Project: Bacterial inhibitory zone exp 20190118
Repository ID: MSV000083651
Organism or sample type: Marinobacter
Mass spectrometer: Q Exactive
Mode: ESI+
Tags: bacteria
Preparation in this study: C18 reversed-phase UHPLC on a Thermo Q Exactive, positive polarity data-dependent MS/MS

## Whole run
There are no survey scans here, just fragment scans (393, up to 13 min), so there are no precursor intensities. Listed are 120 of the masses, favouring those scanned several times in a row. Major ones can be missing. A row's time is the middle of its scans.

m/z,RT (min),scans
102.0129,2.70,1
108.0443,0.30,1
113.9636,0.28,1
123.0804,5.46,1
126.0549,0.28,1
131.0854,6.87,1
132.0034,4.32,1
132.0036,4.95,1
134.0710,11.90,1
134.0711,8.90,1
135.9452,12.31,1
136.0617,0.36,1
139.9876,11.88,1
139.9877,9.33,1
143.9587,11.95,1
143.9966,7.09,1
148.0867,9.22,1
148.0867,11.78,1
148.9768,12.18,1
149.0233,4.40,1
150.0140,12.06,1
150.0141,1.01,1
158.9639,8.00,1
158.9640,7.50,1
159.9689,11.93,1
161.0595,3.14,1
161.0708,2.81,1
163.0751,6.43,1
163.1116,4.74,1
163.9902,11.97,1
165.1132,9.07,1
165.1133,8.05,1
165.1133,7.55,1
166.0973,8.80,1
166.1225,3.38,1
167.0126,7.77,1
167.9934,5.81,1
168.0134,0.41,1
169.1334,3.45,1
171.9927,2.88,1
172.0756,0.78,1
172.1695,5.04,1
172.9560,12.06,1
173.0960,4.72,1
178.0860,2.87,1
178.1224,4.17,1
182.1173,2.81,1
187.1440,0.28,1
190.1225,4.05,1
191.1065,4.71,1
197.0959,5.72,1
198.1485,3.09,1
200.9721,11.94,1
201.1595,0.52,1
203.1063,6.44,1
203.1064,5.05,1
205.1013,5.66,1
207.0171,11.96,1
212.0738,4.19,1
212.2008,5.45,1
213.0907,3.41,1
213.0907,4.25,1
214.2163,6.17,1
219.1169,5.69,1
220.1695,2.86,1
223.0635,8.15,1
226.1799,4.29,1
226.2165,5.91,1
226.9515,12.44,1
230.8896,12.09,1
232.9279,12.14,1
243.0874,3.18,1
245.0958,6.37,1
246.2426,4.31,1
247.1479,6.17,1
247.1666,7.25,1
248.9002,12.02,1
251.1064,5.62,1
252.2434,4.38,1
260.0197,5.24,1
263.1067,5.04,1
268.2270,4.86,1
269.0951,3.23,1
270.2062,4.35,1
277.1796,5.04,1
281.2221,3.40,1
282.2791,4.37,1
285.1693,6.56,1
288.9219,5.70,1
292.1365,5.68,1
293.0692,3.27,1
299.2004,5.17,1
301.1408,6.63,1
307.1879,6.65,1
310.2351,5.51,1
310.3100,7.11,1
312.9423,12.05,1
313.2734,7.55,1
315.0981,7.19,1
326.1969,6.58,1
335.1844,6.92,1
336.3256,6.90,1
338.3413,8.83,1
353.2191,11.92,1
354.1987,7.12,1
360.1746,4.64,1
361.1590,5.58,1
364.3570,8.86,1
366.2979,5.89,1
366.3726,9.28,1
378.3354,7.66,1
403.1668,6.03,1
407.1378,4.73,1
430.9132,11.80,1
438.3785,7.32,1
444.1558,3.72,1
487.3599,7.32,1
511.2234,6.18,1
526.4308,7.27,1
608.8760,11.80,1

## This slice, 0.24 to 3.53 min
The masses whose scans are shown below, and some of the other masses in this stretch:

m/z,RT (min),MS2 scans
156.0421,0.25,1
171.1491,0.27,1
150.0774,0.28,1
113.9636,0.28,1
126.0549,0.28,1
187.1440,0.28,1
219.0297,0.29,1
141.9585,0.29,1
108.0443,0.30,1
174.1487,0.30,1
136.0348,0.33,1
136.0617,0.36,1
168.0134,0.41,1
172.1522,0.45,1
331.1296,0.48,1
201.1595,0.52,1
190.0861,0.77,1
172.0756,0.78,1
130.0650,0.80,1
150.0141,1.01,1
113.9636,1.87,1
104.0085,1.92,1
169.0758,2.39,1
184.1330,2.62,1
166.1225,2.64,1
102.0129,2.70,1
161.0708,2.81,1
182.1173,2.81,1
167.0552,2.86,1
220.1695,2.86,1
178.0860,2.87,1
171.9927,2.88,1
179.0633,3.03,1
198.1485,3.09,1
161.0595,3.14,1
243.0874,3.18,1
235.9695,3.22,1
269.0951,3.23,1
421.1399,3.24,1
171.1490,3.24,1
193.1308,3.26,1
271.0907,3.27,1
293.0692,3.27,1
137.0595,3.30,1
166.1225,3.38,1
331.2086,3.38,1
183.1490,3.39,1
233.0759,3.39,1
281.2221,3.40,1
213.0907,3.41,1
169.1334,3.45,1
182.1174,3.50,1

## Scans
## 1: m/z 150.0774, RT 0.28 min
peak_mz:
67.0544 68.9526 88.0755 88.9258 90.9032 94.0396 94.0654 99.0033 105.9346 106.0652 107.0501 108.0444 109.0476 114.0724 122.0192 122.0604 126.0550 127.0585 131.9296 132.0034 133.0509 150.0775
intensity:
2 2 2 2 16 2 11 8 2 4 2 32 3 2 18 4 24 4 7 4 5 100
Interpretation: Ion formula probably C6H8N5+. The call may need more than this one scan.

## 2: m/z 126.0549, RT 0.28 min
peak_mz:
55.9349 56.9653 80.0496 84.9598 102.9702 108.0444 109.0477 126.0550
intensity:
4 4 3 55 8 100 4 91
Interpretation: Ion formula probably C6H8NO2+. Another ion of the same compound would help confirm this. (p = 0.89).
Assigned peaks:
108.0444: C6H6NO+ (H2O lost)
126.0550: C6H8NO2+ (precursor)

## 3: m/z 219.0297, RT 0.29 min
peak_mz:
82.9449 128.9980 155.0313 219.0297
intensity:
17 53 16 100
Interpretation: Ion formula probably C6H12NaO5S+. (p = 0.83).
Assigned peaks:
128.9980: C3H6NaO2S+ (C3H6O3 lost)
155.0313: C5H8NaO4+ (CH4OS lost)
219.0297: C6H12NaO5S+ (precursor)

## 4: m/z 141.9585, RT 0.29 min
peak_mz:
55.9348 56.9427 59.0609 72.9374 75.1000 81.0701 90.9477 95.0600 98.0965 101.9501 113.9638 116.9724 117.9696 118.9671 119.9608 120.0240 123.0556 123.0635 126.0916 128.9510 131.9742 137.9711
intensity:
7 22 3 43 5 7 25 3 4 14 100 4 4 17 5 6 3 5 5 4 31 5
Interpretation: Likely inorganic or metal-containing ion. (p = 0.80)

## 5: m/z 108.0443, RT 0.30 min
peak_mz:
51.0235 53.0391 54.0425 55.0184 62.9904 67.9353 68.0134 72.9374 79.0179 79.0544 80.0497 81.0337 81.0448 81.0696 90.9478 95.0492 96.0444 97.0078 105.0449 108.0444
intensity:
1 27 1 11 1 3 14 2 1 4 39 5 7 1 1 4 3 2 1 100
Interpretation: Ion formula probably C6H6NO+. (p = 0.86).
Assigned peaks:
53.0391: C4H5+ (C2HNO lost)
55.0184: C3H3O+ (C3H3N lost)
68.0134: C3H2NO+ (C3H4 lost)
80.0497: C5H6N+ (CO lost)
81.0337: C5H5O+ (HCN lost)
108.0444: C6H6NO+ (precursor)
Possible structures for C6H7NO2 [M+H-H2O]+ (probability):
3-amino-4-hydroxycyclohexa-2,5-dien-1-one, NC1=CC(=O)C=CC1O 17%
6-(hydroxymethyl)pyridin-3-ol, OCc1ccc(O)cn1 7%
2-(hydroxymethyl)-3H-pyridin-4-one, O=C1C=CN=C(CO)C1 5%
other 71%

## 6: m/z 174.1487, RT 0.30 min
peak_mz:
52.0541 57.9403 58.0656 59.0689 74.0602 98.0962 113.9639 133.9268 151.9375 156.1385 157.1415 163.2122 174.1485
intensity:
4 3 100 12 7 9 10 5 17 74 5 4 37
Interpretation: Likely formula C9H19NO2 ([M+H]+, ion C9H20NO2+). (p = 0.82).
Assigned peaks:
58.0656: C3H8N+
74.0602: C3H8NO+
98.0962: C6H12N+ (C3H8O2 lost)
156.1385: C9H18NO+ (H2O lost)
174.1485: C9H20NO2+ (precursor)

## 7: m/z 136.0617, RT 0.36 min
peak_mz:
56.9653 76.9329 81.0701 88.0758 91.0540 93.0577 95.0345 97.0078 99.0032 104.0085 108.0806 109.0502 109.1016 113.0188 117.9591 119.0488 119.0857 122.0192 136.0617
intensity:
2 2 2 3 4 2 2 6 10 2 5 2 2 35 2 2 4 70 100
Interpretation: Ion formula C5H6N5+; adduct and structure open.

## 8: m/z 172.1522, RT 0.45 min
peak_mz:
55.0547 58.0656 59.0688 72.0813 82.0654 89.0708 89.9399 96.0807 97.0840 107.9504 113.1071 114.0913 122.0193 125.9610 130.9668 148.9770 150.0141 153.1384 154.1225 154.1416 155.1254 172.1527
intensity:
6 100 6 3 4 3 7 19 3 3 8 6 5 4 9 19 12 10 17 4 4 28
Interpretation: Likely formula C9H18N2O ([M+H]+, ion C9H19N2O+). What was isolated is the M+1 isotope of that ion. (p = 0.91)

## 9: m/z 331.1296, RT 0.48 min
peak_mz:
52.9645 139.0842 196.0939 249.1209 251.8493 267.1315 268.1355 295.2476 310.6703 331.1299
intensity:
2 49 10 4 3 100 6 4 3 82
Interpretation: Likely formula C12H24N2O5S ([M+Na]+, ion C12H24N2NaO5S+). (p = 0.87).
Assigned peaks:
139.0842: C5H12N2NaO+
196.0939: C8H15NNaO3+
267.1315: C11H20N2NaO4+ (CH4OS lost)
331.1299: C12H24N2NaO5S+ (precursor)
Possible structures for C12H24N2O5S [M+Na]+ (probability):
C[S+]([O-])CCNC(=O)CCNC(=O)C(O)C(C)(C)CO (in silico) 14%
other 86%

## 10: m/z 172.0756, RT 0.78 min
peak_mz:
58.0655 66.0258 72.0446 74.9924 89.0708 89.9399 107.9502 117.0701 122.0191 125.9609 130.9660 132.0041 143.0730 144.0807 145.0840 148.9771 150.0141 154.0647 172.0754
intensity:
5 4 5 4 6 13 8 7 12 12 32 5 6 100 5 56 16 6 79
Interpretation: Ion formula C11H10NO+; adduct and structure open.

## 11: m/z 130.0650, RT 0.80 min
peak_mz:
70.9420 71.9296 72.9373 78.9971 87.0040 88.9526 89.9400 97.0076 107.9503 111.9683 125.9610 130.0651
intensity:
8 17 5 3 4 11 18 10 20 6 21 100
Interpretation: Ion formula probably C9H8N+.

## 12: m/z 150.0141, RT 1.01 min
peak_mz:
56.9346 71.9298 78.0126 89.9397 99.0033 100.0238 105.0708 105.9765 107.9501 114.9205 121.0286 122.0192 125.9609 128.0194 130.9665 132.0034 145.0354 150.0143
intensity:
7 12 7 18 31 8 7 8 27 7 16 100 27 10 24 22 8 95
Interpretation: Neutral losses: H2O to 132.0034, CO to 122.0192.

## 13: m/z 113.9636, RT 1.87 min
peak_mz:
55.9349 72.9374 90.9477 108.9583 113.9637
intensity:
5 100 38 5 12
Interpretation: Likely iron adduct ion: FeC2H4NO+. (p = 0.96)

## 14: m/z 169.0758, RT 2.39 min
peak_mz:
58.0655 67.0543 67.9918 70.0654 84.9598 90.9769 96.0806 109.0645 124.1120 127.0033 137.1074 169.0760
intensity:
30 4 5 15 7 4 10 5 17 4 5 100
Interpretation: Ion formula probably C11H9N2+.

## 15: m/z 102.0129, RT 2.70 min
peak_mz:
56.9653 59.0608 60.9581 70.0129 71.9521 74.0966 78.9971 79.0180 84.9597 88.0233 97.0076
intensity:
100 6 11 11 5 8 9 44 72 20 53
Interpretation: Likely inorganic or metal-containing ion. (p = 0.80)

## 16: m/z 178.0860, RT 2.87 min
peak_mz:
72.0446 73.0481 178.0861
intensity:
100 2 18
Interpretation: Likely formula C10H11NO2 ([M+H]+, ion C10H12NO2+). (p = 0.81).
Assigned peaks:
72.0446: C3H6NO+
178.0861: C10H12NO2+ (precursor)

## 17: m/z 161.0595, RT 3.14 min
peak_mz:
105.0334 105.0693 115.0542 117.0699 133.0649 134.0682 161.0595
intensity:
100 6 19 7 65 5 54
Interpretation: [M+H-H2O]+ of C10H10O3, probably 3-Benzoylpropionic acid, O=C(O)CCC(=O)c1ccccc1. (p = 0.80).
Assigned peaks:
105.0334: C7H5O+ benzoyl
105.0693: C8H9+ (C2O2 lost)
115.0542: C9H7+ (CH2O2 lost)
117.0699: C9H9+ (CO2 lost)
133.0649: C9H9O+ (CO lost)
161.0595: C10H9O2+ (precursor)
Possible structures for C10H10O3 [M+H-H2O]+ (probability):
3-Benzoylpropionic acid, O=C(O)CCC(=O)c1ccccc1 80%
other 20%

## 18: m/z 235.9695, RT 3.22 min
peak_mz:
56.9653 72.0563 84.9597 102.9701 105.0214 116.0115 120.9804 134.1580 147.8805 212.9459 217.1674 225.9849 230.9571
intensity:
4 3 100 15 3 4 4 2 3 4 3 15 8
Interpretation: Likely inorganic or metal-containing ion. (p = 0.80)

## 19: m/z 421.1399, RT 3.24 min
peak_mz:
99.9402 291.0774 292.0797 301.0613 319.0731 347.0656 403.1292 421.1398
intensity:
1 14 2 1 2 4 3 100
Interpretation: Neutral losses: H2O to 403.1292. Tentative formulas, best first: C18H26N2NaO6S+, score 0.35.

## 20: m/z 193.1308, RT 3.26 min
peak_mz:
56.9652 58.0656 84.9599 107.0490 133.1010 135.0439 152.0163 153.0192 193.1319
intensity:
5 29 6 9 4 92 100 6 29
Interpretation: Ion formula C9H18N2NaO+; adduct and structure open. Another ion of the same compound would help confirm this. Much of the strong signal is not assigned to this ion.

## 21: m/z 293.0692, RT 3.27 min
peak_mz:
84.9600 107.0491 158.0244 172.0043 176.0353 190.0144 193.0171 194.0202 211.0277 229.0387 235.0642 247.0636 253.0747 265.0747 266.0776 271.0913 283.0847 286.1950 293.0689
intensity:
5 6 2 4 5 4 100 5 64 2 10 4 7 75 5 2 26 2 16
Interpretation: Likely metal adduct ion. (p = 0.66)

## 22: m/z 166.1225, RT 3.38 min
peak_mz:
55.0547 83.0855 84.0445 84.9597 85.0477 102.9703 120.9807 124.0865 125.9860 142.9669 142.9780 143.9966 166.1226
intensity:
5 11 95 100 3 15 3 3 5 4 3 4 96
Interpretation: Ion formula probably C10H16NO+.

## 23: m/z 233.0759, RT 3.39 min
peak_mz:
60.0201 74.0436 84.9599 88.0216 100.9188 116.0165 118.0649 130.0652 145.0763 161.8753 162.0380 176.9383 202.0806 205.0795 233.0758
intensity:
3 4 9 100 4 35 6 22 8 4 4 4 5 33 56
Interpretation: Low-mass fragments fit 145.0763 C9H9N2+, 130.0652 C9H8N+, 118.0649 C8H8N+. Often a marker: 130.0652 (indole methylene); isomers are possible.

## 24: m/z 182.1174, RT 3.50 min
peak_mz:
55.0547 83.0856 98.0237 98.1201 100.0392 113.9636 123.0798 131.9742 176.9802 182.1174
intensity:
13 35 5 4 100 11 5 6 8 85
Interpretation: Likely formula C10H15NO2 ([M+H]+, ion C10H16NO2+). (p = 0.89).
Assigned peaks:
55.0547: C4H7+
83.0856: C6H11+ (C4H5NO2 lost)
98.0237: C4H4NO2+ (C6H12 lost)
100.0392: C4H6NO2+ (C6H10 lost)
123.0798: C8H11O+ (C2H5NO lost)
182.1174: C10H16NO2+ (precursor)
Possible structures for C10H15NO2 [M+H]+ (probability):
O=CC=CC(=O)NC1CCCCC1 (in silico) 14%
other 86%

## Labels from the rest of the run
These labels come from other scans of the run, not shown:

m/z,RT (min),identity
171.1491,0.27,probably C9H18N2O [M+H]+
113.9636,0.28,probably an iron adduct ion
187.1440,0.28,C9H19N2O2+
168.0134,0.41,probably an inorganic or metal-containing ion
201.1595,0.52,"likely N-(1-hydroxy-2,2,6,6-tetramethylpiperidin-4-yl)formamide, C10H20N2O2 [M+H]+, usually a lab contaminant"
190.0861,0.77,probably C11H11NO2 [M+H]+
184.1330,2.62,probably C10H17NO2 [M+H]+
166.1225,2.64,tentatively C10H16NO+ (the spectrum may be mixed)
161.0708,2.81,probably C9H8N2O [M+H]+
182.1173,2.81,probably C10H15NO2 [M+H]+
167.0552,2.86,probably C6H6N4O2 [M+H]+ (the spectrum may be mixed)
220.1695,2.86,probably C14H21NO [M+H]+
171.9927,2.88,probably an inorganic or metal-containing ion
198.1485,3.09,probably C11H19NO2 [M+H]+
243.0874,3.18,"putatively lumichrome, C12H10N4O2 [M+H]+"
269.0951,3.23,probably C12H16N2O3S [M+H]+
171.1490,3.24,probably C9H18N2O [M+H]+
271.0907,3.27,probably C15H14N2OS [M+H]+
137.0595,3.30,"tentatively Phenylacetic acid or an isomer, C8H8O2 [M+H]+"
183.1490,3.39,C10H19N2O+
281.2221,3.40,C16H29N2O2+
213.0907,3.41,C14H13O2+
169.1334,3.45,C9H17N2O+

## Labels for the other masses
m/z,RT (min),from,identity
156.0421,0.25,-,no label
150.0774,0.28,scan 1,tentatively C6H8N5+
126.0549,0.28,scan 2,tentatively C6H8NO2+
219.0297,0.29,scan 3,tentatively C6H12NaO5S+
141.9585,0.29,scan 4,probably an inorganic or metal-containing ion
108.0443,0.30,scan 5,tentatively C6H6NO+
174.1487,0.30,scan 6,probably C9H19NO2 [M+H]+
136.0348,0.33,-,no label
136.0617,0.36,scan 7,probably C5H6N5+
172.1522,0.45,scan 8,perhaps an isotope peak of C9H19N2O+
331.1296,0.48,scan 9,probably C12H24N2O5S [M+Na]+
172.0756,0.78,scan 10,probably C11H10NO+
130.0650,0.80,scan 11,tentatively C9H8N+
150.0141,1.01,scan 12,no label
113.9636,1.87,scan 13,probably an iron adduct ion
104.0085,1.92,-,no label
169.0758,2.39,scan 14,tentatively C11H9N2+
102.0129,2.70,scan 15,probably an inorganic or metal-containing ion
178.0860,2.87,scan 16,probably C10H11NO2 [M+H]+
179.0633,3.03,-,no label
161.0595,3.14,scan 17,"likely 3-Benzoylpropionic acid, C10H10O3 [M+H-H2O]+"
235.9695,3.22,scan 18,probably an inorganic or metal-containing ion
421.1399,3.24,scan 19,no label
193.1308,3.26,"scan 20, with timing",probably [M+Na]+ of the molecule that gives 171.1490 (C9H18N2O)
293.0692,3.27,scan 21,probably a metal adduct ion
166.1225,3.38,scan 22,tentatively C10H16NO+
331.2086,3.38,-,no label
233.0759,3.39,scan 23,no label
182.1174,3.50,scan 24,probably C10H15NO2 [M+H]+

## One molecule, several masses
- At 3.24 min, 2 masses probably come from one molecule, C9H18N2O: 171.1490 [M+H]+ and 193.1308 [M+Na]+.